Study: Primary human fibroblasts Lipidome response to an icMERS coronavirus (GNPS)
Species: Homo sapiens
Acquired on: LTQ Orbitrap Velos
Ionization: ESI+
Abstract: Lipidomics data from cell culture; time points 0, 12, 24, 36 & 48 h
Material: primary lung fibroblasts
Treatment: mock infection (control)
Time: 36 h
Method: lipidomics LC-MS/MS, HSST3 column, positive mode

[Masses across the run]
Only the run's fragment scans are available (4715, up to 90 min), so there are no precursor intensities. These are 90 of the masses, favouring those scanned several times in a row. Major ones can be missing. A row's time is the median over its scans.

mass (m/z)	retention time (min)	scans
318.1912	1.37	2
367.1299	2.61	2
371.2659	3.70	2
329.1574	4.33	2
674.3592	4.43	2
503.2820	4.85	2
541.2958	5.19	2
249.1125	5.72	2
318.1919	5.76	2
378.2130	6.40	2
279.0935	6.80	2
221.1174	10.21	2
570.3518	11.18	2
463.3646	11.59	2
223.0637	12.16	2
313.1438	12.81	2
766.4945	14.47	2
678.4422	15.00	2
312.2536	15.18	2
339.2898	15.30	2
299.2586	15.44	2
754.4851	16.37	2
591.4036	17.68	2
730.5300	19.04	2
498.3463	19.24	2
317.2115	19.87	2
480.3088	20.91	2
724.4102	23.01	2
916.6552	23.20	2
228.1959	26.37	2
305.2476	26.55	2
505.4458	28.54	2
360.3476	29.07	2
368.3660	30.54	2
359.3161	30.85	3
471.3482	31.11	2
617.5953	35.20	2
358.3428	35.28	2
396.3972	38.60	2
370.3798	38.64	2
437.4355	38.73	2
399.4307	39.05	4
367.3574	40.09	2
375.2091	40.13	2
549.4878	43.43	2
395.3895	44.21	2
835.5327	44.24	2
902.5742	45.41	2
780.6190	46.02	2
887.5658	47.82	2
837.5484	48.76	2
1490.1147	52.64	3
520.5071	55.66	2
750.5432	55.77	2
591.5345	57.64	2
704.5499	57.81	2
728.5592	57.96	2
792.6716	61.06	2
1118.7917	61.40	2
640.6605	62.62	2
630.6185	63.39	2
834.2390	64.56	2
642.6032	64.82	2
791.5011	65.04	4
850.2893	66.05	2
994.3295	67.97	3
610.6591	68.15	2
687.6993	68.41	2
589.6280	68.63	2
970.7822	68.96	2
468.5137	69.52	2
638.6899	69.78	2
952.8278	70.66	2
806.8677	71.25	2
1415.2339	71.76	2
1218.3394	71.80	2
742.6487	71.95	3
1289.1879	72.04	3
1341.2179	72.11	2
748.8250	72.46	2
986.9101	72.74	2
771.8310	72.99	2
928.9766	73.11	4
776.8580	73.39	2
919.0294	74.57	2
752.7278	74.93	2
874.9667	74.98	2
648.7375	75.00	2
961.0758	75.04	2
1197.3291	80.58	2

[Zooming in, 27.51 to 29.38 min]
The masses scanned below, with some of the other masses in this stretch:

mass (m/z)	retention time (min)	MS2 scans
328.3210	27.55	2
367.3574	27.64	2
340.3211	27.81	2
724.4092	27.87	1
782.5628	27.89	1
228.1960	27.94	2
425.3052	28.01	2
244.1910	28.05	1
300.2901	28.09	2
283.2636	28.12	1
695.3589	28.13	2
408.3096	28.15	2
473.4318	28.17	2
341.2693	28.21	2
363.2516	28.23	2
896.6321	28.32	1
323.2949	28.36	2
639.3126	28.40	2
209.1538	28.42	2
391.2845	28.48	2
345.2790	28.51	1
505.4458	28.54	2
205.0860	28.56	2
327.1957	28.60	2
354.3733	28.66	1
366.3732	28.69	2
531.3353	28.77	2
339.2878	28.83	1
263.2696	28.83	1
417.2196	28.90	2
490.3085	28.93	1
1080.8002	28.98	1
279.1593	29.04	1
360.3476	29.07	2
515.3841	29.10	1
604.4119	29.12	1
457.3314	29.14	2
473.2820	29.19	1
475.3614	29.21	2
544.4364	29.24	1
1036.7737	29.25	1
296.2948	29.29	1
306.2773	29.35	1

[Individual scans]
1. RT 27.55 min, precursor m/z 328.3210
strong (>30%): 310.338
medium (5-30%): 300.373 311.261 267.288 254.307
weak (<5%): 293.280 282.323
Ion formula C20H42NO2+; adduct and structure open. Much of the strong signal is not assigned to this ion.

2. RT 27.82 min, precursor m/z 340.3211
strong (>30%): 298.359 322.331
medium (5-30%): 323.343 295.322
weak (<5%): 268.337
Ion formula probably C21H42NO2+. This scan alone may not settle the call. Much of the strong signal is not assigned to this ion.

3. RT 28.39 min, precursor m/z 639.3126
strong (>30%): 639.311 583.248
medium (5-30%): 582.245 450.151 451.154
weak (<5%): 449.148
Ion formula probably C44H39N4O+. Estimated probability 0.75.
Peak formulas, by exact mass: 639.311 = C44H39N4O+ (precursor); 583.248 = C40H31N4O+ loss of C4H8; 451.154 = C30H19N4O+

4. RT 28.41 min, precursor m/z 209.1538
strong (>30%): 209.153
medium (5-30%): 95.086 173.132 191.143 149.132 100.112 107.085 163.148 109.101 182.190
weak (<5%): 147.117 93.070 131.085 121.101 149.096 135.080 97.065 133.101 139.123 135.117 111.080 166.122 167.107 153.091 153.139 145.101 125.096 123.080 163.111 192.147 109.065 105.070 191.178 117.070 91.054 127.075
Likely formula C13H20O2 ([M+H]+, ion C13H21O2+). Estimated probability 0.75.
Peak formulas, by exact mass: 209.153 = C13H21O2+ (precursor); 191.143 = C13H19O+ loss of H2O; 173.132 = C13H17+ loss of 2 H2O; 167.107 = C10H15O2+ loss of C3H6; 163.148 = C12H19+ loss of CH2O2; 163.111 = C11H15O+ loss of C2H6O; 153.091 = C9H13O2+ loss of C4H8; 149.132 = C11H17+ loss of C2H4O2; 149.096 = C10H13O+ loss of C3H8O; 147.117 = C11H15+ loss of C2H6O2; 145.101 = C11H13+; 135.117 = C10H15+ loss of C3H6O2; 135.080 = C9H11O+ loss of C4H10O; 133.101 = C10H13+ loss of C3H8O2; 131.085 = C10H11+; 127.075 = C7H11O2+ loss of C6H10; 125.096 = C8H13O+ loss of C5H8O; 123.080 = C8H11O+ loss of C5H10O; 121.101 = C9H13+ loss of C4H8O2; 111.080 = C7H11O+ loss of C6H10O; 109.101 = C8H13+; 109.065 = C7H9O+; 107.085 = C8H11+; 105.070 = C8H9+; 97.065 = C6H9O+; 95.086 = C7H11+; 93.070 = C7H9+; 91.054 = C7H7+

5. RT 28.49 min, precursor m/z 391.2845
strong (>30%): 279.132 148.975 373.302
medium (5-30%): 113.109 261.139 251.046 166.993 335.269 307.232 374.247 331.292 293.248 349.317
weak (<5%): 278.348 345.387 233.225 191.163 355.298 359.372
Ion formula probably C24H39O4+. This scan alone may not settle the call. Much of the strong signal is not assigned to this ion.

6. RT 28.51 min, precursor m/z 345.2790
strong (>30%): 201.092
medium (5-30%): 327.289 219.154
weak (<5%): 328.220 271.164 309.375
Ion formula probably C23H37O2+. This scan alone may not settle the call. Much of the strong signal is not assigned to this ion.

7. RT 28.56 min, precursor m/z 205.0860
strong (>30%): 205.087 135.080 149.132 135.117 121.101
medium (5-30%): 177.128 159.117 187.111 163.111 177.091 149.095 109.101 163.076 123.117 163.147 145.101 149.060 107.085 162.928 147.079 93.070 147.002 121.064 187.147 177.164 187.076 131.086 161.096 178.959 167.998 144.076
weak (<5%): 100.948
Ion formula C12H13O3+; adduct and structure open.

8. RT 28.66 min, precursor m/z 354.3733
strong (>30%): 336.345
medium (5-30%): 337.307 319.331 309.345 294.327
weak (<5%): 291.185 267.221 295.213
Ion formula probably C23H48NO+. This scan alone may not settle the call. Much of the strong signal is not assigned to this ion.

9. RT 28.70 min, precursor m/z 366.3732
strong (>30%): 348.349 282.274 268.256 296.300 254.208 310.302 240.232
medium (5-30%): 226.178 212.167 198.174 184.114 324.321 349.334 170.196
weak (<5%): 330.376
Ion formula C24H48NO+; adduct and structure open. This scan alone may not settle the call. Much of the strong signal is not assigned to this ion.

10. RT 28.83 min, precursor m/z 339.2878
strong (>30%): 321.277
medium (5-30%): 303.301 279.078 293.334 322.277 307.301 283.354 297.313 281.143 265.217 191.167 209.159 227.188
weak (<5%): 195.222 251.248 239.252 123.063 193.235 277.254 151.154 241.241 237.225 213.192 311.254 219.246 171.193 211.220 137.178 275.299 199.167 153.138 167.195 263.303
Ion formula probably C21H39O3+. This scan alone may not settle the call. Estimated probability 0.79.
Peak formulas, by exact mass: 321.277 = C21H37O2+ loss of H2O; 277.254 = C19H33O+ loss of C2H6O2; 265.217 = C17H29O2+ loss of C4H10O

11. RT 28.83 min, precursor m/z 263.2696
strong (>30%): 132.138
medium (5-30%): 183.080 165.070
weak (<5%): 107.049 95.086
Ion formula probably C14H35N2O2+. Estimated probability 0.84.
Peak formulas, by exact mass: 132.138 = C7H18NO+

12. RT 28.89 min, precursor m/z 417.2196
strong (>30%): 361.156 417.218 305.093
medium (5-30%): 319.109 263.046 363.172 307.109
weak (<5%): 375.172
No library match. Ranked ion formulas (unconfirmed): C24H34O4P+ 0.17. Mass differences fit C4H8 to 361.156.

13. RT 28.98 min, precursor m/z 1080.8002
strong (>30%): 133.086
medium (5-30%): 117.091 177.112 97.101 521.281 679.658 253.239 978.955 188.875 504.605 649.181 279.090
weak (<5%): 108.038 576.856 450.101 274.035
[M+NH4]+ of C54H110O19; a weak lead is CCCCCCCCCCCCCCCCCCOCCOCCOCCOCCOCCOCCOCCOCCOCCOCCOCCOCCOCCOCCOCCOCCOCCOCCO or something close to it. Estimated probability 0.52. Likely class: Organooxygen compounds.
Peak formulas, by exact mass: 274.035 = C13H8NO6+; 177.112 = C8H17O4+; 133.086 = C6H13O3+; 117.091 = C6H13O2+; 97.101 = C7H13+
Structure candidates for C54H110O19 [M+NH4]+, most likely first: 37% CCCCCCCCCCCCCCCCCCOCCOCCOCCOCCOCCOCCOCCOCCOCCOCCOCCOCCOCCOCCOCCOCCOCCOCCO; 63% other

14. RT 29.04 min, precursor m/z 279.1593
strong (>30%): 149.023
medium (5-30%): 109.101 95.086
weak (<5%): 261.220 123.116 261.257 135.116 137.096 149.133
Likely formula C16H22O4 ([M+H]+, ion C16H23O4+). Estimated probability 0.94. Likely class: Benzene and substituted derivatives.
Peak formulas, by exact mass: 149.023 = C8H5O3+; 123.116 = C9H15+; 109.101 = C8H13+; 95.086 = C7H11+

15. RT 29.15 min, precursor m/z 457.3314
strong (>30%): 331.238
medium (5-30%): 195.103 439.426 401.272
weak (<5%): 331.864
Ion formula probably C29H45O4+. This scan alone may not settle the call. Much of the strong signal is not assigned to this ion.

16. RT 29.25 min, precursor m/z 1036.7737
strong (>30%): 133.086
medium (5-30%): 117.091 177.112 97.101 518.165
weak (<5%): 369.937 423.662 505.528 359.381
Likely formula C52H106O18 ([M+NH4]+, ion C52H110NO18+). Estimated probability 0.77.
Peak formulas, by exact mass: 177.112 = C8H17O4+; 133.086 = C6H13O3+; 117.091 = C6H13O2+; 97.101 = C7H13+

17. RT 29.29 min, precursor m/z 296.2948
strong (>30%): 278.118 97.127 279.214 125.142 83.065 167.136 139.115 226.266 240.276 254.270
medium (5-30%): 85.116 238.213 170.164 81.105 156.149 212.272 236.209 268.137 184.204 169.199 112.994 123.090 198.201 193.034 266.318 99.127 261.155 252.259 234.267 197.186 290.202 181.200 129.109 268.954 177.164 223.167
Ion formula probably C19H38NO+. This scan alone may not settle the call.

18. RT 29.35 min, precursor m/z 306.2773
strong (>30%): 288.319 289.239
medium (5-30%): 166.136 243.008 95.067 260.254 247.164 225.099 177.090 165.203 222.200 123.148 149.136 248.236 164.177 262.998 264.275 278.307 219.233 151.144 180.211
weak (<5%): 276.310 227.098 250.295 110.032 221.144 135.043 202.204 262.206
Ion formula probably C18H37NNaO+. This ion alone may not settle the call.

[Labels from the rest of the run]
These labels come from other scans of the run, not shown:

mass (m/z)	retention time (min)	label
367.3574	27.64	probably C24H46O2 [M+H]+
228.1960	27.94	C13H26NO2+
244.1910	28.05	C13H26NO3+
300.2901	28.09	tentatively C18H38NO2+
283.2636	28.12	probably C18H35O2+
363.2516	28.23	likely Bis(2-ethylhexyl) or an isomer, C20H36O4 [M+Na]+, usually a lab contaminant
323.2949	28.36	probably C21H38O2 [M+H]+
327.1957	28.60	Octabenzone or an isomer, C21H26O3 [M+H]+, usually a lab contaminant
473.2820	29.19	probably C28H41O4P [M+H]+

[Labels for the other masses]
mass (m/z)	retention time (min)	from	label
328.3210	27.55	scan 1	probably C20H42NO2+ (the spectrum may be mixed)
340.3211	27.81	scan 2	tentatively C21H42NO2+ (the spectrum may be mixed)
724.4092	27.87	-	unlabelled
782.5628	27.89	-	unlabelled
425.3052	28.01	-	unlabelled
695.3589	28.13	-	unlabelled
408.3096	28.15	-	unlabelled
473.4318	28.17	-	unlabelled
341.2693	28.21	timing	probably [M+H]+ of the molecule that gives 363.2516 (likely Bis(2-ethylhexyl) or an isomer), usually a lab contaminant
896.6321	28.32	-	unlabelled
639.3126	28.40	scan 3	tentatively C44H39N4O+
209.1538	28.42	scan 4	probably C13H20O2 [M+H]+
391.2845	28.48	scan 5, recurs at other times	tentatively C24H39O4+ (the spectrum may be mixed) (perhaps background, or a peak's tail)
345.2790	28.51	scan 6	tentatively C23H37O2+ (the spectrum may be mixed)
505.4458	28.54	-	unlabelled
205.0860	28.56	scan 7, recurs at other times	probably C12H13O3+ (perhaps background, or a peak's tail)
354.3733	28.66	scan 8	tentatively C23H48NO+ (the spectrum may be mixed)
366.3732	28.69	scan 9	probably C24H48NO+ (the spectrum may be mixed)
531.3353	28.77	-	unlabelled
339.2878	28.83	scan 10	tentatively C21H39O3+
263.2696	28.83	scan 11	tentatively C14H35N2O2+
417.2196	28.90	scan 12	unlabelled
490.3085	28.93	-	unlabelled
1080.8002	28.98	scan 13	tentatively CCCCCCCCCCCCCCCCCCOCCOCCOCCOCCOCCOCCOCCOCCOCCOCCOCCOCCOCCOCCOCCOCCOCCOCCO or an isomer, C54H110O19 [M+NH4]+, usually a lab contaminant
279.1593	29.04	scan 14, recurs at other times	probably C16H22O4 [M+H]+ (perhaps background, or a peak's tail)
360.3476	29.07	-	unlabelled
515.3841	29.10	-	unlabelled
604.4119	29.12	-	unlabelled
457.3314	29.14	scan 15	tentatively C29H45O4+ (the spectrum may be mixed)
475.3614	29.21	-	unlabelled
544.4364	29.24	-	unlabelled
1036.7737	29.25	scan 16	probably C52H106O18 [M+NH4]+
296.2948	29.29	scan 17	tentatively C19H38NO+
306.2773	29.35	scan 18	tentatively C18H37NNaO+

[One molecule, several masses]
- At 28.23 min, 2 masses probably come from one molecule, likely Bis(2-ethylhexyl) or an isomer (C20H36O4), usually a lab contaminant: 363.2516 [M+Na]+ and 341.2693 [M+H]+.